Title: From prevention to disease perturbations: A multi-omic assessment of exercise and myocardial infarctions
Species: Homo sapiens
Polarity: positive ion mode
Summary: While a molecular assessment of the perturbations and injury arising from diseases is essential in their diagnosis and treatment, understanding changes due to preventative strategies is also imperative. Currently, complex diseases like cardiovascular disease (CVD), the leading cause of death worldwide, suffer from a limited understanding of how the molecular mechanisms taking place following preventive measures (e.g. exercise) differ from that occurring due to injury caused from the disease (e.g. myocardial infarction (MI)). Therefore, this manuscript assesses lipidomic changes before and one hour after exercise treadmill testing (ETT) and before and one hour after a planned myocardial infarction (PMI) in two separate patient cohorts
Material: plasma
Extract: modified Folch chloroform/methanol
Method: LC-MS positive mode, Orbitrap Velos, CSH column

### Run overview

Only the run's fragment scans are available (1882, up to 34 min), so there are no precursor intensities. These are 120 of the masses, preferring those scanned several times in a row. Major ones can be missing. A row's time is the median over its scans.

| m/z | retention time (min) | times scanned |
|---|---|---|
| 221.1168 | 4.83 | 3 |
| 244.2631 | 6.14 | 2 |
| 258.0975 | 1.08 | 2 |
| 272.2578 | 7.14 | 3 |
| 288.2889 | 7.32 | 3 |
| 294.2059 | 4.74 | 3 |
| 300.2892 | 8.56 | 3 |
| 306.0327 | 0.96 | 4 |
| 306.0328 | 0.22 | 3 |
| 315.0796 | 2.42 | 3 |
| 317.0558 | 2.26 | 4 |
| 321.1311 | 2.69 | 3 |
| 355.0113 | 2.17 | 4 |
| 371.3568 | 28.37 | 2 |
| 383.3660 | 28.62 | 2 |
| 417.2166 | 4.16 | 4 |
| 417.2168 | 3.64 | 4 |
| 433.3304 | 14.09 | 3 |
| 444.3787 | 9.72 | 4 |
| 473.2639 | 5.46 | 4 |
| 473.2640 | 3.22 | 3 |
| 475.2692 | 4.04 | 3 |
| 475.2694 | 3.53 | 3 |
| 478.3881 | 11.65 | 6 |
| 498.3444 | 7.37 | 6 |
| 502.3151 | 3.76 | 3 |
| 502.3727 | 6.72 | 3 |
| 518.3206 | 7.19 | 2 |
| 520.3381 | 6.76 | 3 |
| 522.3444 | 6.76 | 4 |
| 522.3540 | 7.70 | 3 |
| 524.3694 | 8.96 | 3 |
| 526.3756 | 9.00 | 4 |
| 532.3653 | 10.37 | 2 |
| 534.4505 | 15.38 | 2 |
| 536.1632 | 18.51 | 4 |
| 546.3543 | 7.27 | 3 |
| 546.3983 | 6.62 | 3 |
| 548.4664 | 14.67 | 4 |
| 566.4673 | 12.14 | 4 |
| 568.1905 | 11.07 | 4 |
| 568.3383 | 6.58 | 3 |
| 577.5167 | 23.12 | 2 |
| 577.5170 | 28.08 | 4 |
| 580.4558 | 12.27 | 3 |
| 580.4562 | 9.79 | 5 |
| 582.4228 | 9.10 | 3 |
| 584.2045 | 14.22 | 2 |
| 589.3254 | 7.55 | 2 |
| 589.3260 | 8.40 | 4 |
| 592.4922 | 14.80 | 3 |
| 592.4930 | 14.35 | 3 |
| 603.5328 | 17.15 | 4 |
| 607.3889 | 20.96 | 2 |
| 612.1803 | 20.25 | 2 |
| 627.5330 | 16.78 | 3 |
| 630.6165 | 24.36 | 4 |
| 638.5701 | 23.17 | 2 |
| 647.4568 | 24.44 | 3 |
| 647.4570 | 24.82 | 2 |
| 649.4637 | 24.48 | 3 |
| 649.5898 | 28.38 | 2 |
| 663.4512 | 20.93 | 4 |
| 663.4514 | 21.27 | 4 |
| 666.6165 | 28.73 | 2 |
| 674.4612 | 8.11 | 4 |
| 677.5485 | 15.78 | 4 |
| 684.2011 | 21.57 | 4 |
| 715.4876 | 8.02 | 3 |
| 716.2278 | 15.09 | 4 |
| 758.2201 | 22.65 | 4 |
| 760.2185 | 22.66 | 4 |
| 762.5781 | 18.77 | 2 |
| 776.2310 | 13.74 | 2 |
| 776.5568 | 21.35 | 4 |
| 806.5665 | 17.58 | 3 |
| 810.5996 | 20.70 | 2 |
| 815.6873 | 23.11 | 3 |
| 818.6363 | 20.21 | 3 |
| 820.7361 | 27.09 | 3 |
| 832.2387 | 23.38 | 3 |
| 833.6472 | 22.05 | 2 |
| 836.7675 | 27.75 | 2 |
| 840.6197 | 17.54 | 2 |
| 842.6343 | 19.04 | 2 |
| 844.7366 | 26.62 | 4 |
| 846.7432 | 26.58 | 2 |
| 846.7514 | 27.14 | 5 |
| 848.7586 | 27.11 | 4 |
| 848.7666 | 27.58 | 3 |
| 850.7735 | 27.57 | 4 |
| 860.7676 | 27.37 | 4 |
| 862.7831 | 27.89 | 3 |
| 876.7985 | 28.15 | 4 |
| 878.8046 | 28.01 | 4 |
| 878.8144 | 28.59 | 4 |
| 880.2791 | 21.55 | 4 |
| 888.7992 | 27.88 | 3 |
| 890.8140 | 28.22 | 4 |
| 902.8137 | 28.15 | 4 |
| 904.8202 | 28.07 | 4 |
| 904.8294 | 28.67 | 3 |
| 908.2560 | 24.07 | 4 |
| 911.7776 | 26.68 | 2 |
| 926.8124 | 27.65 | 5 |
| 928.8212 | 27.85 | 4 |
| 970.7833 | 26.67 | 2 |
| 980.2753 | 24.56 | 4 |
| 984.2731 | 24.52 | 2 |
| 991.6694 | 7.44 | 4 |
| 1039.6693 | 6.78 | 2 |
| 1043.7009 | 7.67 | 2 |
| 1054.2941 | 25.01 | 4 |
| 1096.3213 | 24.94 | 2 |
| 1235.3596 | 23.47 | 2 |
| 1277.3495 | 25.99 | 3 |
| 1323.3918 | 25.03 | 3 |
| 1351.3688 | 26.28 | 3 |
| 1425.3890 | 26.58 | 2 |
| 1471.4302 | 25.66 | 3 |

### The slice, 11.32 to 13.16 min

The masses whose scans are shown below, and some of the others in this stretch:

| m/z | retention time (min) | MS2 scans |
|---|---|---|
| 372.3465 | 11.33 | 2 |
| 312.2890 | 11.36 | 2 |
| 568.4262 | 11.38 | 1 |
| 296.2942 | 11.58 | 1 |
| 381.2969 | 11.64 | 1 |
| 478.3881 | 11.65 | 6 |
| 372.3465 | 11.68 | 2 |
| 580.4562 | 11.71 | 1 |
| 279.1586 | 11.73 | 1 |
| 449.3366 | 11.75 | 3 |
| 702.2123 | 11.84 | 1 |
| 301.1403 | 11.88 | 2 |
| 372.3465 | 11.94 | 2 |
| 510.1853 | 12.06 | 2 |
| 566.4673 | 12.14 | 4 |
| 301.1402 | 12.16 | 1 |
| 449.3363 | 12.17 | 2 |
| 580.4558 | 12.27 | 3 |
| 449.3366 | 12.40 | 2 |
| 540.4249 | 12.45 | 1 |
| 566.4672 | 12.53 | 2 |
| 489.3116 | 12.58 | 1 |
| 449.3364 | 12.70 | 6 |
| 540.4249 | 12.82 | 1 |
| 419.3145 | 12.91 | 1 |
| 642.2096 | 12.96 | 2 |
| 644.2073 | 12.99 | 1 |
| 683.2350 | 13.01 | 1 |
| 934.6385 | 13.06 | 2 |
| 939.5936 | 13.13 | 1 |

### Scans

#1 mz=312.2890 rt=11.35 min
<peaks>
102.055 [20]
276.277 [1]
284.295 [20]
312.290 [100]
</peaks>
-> Ion formula probably C19H38NO2+. A better scan would help confirm this.
Peaks: 102.055 C4H8NO2+; 284.295 C18H38NO+ (loss of CO); 312.290 C19H38NO2+ precursor

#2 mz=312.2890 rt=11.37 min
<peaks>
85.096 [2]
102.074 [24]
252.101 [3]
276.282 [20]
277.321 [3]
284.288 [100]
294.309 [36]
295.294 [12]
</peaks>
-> Ion formula probably C19H38NO2+. Some main peaks are unassigned, so the spectrum may be mixed.

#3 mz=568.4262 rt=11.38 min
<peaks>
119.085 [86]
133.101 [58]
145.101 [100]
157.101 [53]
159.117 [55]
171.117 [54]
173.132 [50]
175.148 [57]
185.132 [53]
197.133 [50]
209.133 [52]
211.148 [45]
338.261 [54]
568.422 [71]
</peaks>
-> Small ions: 173.132 C13H17+, 171.117 C13H15+, 159.117 C12H15+, 157.101 C12H13+, 145.101 C11H13+, 133.101 C10H13+, 119.085 C9H11+. Formula candidates: C36H59NO2P+ 0.16.

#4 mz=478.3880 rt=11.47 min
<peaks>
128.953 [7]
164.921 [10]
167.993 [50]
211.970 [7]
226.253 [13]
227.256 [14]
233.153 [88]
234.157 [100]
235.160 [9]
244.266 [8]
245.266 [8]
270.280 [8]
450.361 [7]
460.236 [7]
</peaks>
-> Ion formula probably C29H52NO4+. A better scan would help confirm this.

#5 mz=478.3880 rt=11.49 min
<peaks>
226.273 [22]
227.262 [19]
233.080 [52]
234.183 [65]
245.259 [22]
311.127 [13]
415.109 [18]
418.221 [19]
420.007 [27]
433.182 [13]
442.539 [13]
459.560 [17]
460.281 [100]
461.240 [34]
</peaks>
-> Ion formula probably C29H52NO4+. Some main peaks are unassigned, so the spectrum may be mixed.

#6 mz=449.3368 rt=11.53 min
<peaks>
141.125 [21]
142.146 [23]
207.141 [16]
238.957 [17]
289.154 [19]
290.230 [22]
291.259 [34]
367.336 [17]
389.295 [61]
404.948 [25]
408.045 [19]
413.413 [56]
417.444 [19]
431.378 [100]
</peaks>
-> Ion formula probably C26H45N2O4+. A better scan would help confirm this. Some main peaks are unassigned, so the spectrum may be mixed.

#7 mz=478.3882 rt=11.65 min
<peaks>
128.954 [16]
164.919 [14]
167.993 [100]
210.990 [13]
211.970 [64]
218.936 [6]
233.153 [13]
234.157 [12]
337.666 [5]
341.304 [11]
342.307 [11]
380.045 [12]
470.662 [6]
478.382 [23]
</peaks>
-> Ion formula probably C29H52NO4+. A better scan would help confirm this. Some main peaks are unassigned, so the spectrum may be mixed.

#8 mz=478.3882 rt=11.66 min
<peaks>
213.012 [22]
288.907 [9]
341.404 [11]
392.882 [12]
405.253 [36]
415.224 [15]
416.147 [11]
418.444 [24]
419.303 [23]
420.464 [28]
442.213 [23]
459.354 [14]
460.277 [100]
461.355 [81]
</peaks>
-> Ion formula probably C29H52NO4+. Some main peaks are unassigned, so the spectrum may be mixed.

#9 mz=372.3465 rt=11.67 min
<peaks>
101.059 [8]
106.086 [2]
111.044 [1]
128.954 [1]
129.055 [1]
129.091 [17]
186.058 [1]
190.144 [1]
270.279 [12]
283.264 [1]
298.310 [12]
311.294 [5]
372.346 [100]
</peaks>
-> Ion formula probably C22H46NO3+. A better scan would help confirm this.
Peaks: 101.059 C5H9O2+; 106.086 C4H12NO2+; 129.055 C6H9O3+; 129.091 C7H13O2+; 270.279 C17H36NO+; 298.310 C19H40NO+ (loss of C3H6O2); 311.294 C20H39O2+ (loss of C2H7NO); 372.346 C22H46NO3+ precursor

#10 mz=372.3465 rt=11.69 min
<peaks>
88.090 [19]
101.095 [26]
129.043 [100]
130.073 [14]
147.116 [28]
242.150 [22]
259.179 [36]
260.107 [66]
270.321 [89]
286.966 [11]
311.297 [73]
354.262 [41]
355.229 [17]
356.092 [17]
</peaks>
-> Ion formula probably C22H46NO3+. Some main peaks are unassigned, so the spectrum may be mixed.

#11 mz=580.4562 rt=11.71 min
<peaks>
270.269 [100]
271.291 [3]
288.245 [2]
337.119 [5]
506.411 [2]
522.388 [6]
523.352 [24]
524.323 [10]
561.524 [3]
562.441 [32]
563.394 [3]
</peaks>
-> Composition C34H62NO6+; not identified further. A better scan would help confirm this. Some main peaks are unassigned, so the spectrum may be mixed.

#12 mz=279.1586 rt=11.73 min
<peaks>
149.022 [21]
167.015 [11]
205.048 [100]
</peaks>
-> Ion formula probably C16H23O4+. Some main peaks are unassigned, so the spectrum may be mixed.

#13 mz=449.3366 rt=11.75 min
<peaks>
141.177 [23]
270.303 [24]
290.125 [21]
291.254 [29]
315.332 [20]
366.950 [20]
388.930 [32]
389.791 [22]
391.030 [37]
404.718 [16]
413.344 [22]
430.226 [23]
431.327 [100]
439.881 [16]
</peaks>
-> Ion formula probably C26H45N2O4+. Some main peaks are unassigned, so the spectrum may be mixed.

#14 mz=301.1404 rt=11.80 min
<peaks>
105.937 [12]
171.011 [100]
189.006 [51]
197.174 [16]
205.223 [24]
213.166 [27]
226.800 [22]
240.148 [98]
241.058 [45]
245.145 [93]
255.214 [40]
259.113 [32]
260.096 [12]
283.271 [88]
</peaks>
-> Ion formula probably C16H22NaO4+.

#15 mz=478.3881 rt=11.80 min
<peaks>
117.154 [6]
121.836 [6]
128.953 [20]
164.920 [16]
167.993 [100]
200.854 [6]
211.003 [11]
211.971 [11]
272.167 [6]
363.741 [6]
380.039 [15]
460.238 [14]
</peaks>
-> Ion formula probably C29H52NO4+. A better scan would help confirm this. Some main peaks are unassigned, so the spectrum may be mixed.

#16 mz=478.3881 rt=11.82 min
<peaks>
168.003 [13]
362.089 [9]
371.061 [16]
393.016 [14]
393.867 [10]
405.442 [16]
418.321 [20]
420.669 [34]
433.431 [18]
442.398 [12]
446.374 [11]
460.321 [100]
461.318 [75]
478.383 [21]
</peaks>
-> Ion formula probably C29H52NO4+. A better scan would help confirm this. Some main peaks are unassigned, so the spectrum may be mixed.

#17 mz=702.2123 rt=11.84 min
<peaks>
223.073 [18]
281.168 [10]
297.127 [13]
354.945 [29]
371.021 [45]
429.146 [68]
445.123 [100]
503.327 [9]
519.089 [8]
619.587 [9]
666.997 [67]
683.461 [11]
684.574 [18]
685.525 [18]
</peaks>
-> Likely siloxane background ion. A better scan would help confirm this.

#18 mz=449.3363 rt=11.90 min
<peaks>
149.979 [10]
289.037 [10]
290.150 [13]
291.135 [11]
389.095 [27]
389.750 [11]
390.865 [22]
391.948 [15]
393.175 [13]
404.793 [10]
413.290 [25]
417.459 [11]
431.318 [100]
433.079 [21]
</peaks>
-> Ion formula probably C26H45N2O4+. A better scan would help confirm this. Some main peaks are unassigned, so the spectrum may be mixed.

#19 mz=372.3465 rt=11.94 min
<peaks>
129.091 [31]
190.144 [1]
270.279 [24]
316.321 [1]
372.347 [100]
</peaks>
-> Ion formula probably C22H46NO3+. A better scan would help confirm this.
Peaks: 129.091 C7H13O2+; 270.279 C17H36NO+; 372.347 C22H46NO3+ precursor

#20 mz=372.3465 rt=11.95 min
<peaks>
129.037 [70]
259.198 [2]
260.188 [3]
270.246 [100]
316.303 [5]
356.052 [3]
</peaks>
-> Ion formula probably C22H46NO3+. A better scan would help confirm this. Some main peaks are unassigned, so the spectrum may be mixed.

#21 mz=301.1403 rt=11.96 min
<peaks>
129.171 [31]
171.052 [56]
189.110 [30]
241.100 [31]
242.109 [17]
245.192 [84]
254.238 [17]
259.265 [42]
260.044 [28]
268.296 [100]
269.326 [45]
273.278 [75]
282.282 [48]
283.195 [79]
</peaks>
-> Composition C16H22NaO4+; not identified further. A better scan would help confirm this.

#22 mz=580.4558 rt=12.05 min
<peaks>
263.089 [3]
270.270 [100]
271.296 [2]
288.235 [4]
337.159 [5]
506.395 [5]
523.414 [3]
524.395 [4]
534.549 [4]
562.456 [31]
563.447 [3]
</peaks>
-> Ion formula probably C34H62NO6+. A better scan would help confirm this. Some main peaks are unassigned, so the spectrum may be mixed.

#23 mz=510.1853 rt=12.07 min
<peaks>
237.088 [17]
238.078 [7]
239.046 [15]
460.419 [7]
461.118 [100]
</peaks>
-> Formula candidates: C22H34NNaO9P+ 0.17.

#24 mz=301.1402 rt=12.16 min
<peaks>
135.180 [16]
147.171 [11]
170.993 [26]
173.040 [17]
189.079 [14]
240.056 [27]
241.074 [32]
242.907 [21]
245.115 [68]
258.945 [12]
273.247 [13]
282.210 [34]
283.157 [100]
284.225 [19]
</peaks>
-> Ion formula probably C16H22NaO4+.

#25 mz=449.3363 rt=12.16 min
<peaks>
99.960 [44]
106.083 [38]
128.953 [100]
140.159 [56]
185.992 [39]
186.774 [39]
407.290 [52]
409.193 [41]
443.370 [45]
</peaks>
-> Ion formula probably C26H45N2O4+. A better scan would help confirm this.

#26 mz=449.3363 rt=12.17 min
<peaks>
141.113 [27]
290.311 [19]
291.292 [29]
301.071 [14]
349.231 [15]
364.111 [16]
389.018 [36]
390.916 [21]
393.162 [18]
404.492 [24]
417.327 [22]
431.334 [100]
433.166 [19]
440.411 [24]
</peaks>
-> Ion formula probably C26H45N2O4+. A better scan would help confirm this. Some main peaks are unassigned, so the spectrum may be mixed.

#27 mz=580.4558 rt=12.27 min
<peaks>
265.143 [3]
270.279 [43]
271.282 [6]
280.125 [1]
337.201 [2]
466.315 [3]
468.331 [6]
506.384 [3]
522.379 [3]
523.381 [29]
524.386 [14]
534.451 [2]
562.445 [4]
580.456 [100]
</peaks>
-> Ion formula probably C34H62NO6+. A better scan would help confirm this.
Peaks: 265.143 C15H21O4+; 270.279 C17H36NO+; 337.201 C19H29O5+; 466.315 C26H44NO6+; 468.331 C26H46NO6+; 506.384 C30H52NO5+ (loss of C4H10O); 522.379 C30H52NO6+ (loss of C4H10); 534.451 C33H60NO4+ (loss of CH2O2); 562.445 C34H60NO5+ (loss of H2O); 580.456 C34H62NO6+ precursor

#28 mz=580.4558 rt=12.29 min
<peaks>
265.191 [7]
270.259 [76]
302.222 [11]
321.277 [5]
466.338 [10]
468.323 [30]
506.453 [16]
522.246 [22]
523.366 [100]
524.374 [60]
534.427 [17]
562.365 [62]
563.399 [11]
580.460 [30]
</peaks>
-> Ion formula probably C34H62NO6+. A better scan would help confirm this. Some main peaks are unassigned, so the spectrum may be mixed.

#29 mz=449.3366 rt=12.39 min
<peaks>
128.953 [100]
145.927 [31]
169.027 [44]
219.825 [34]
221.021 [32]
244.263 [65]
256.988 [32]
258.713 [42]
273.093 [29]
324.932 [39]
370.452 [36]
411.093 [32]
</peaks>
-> Ion formula probably C26H45N2O4+. A better scan would help confirm this.

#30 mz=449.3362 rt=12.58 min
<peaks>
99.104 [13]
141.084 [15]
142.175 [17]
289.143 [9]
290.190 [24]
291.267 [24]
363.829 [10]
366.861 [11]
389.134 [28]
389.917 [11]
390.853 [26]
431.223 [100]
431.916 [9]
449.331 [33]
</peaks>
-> Ion formula probably C26H45N2O4+. A better scan would help confirm this. Some main peaks are unassigned, so the spectrum may be mixed.

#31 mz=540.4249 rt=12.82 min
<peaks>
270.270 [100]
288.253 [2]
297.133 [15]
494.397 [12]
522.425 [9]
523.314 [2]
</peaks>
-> Ion formula probably C31H58NO6+. A better scan would help confirm this. Some main peaks are unassigned, so the spectrum may be mixed.

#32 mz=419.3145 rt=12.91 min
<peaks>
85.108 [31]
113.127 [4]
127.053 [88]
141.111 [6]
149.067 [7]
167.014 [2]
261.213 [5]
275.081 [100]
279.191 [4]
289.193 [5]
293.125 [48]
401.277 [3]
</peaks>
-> Ion formula probably C26H43O4+. A better scan would help confirm this. Some main peaks are unassigned, so the spectrum may be mixed.

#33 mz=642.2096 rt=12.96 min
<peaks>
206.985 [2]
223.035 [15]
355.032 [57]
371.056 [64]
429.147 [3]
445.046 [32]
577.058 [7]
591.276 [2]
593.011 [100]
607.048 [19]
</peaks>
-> Likely siloxane background ion. A better scan would help confirm this.

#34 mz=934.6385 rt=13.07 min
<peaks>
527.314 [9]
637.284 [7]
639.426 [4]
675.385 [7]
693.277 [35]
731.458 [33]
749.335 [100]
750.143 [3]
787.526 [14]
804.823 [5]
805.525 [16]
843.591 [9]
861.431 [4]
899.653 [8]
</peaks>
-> Ion formula probably C56H88NO10+. A better scan would help confirm this. Some main peaks are unassigned, so the spectrum may be mixed.

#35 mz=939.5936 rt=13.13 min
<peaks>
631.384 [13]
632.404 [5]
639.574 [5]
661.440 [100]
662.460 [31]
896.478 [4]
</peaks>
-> [M+Na]+ of C56H84O10; best candidate, uncertain: CC(C)(C)c1cc(CCC(=O)OCC(CO)(COC(=O)CCc2cc(C(C)(C)C)c(O)c(C(C)(C)C)c2)COC(=O)CCc2cc(C(C)(C)C)c(O)c(C(C)(C)C)c2)cc(C(C)(C)C)c1O. Another ion of the same compound would help confirm this.
Peaks: 631.384 C36H55O9+; 661.440 C40H62NaO6+

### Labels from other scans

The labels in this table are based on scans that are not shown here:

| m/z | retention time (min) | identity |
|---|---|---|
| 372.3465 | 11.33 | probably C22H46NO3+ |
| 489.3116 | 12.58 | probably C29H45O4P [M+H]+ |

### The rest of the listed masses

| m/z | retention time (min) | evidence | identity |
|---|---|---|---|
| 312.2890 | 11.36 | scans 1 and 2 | tentatively C19H38NO2+ |
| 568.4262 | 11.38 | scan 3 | unknown |
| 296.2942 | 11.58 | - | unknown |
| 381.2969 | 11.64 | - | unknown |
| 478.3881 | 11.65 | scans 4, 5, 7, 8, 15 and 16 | tentatively C29H52NO4+ |
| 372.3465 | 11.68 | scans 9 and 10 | tentatively C22H46NO3+ |
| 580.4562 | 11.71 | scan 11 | probably C34H62NO6+ (the spectrum may be mixed) |
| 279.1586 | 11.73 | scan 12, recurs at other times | tentatively C16H23O4+ (the spectrum may be mixed) (perhaps background, or a peak's tail) |
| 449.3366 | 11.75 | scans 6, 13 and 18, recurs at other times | tentatively C26H45N2O4+ (the spectrum may be mixed) (perhaps background, or a peak's tail) |
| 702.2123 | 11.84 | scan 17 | probably a siloxane background ion |
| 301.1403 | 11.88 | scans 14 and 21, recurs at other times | tentatively C16H22NaO4+ (perhaps background, or a peak's tail) |
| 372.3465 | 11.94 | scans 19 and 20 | tentatively C22H46NO3+ |
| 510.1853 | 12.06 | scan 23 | unknown |
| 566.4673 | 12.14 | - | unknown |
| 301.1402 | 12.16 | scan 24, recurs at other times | tentatively C16H22NaO4+ (perhaps background, or a peak's tail) |
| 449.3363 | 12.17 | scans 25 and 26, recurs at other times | tentatively C26H45N2O4+ (perhaps background, or a peak's tail) |
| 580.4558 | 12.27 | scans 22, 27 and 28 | tentatively C34H62NO6+ (the spectrum may be mixed) |
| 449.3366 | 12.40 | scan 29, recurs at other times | tentatively C26H45N2O4+ (perhaps background, or a peak's tail) |
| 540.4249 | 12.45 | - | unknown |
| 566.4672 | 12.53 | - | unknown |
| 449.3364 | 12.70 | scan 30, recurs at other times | tentatively C26H45N2O4+ (the spectrum may be mixed) (perhaps background, or a peak's tail) |
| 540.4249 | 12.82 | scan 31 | tentatively C31H58NO6+ (the spectrum may be mixed) |
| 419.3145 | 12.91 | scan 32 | tentatively C26H43O4+ (the spectrum may be mixed) |
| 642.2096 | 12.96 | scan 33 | probably a siloxane background ion |
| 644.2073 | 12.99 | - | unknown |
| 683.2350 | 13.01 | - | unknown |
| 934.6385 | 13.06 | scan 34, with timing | probably [M+NH4]+ of the molecule that gives 939.5936 (C56H84O10), usually a lab contaminant |
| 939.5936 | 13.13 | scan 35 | tentatively CC(C)(C)c1cc(CCC(=O)OCC(CO)(COC(=O)CCc2cc(C(C)(C)C)c(O)c(C(C)(C)C)c2)COC(=O)CCc2cc(C(C)(C)C)c(O)c(C(C)(C)C)c2)cc(C(C)(C)C)c1O, C56H84O10 [M+Na]+, usually a lab contaminant |

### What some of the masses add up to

- At 13.13 min, 2 masses probably come from one molecule, tentatively CC(C)(C)c1cc(CCC(=O)OCC(CO)(COC(=O)CCc2cc(C(C)(C)C)c(O)c(C(C)(C)C)c2)COC(=O)CCc2cc(C(C)(C)C)c(O)c(C(C)(C)C)c2)cc(C(C)(C)C)c1O (C56H84O10), usually a lab contaminant: 939.5936 [M+Na]+ and 934.6385 [M+NH4]+.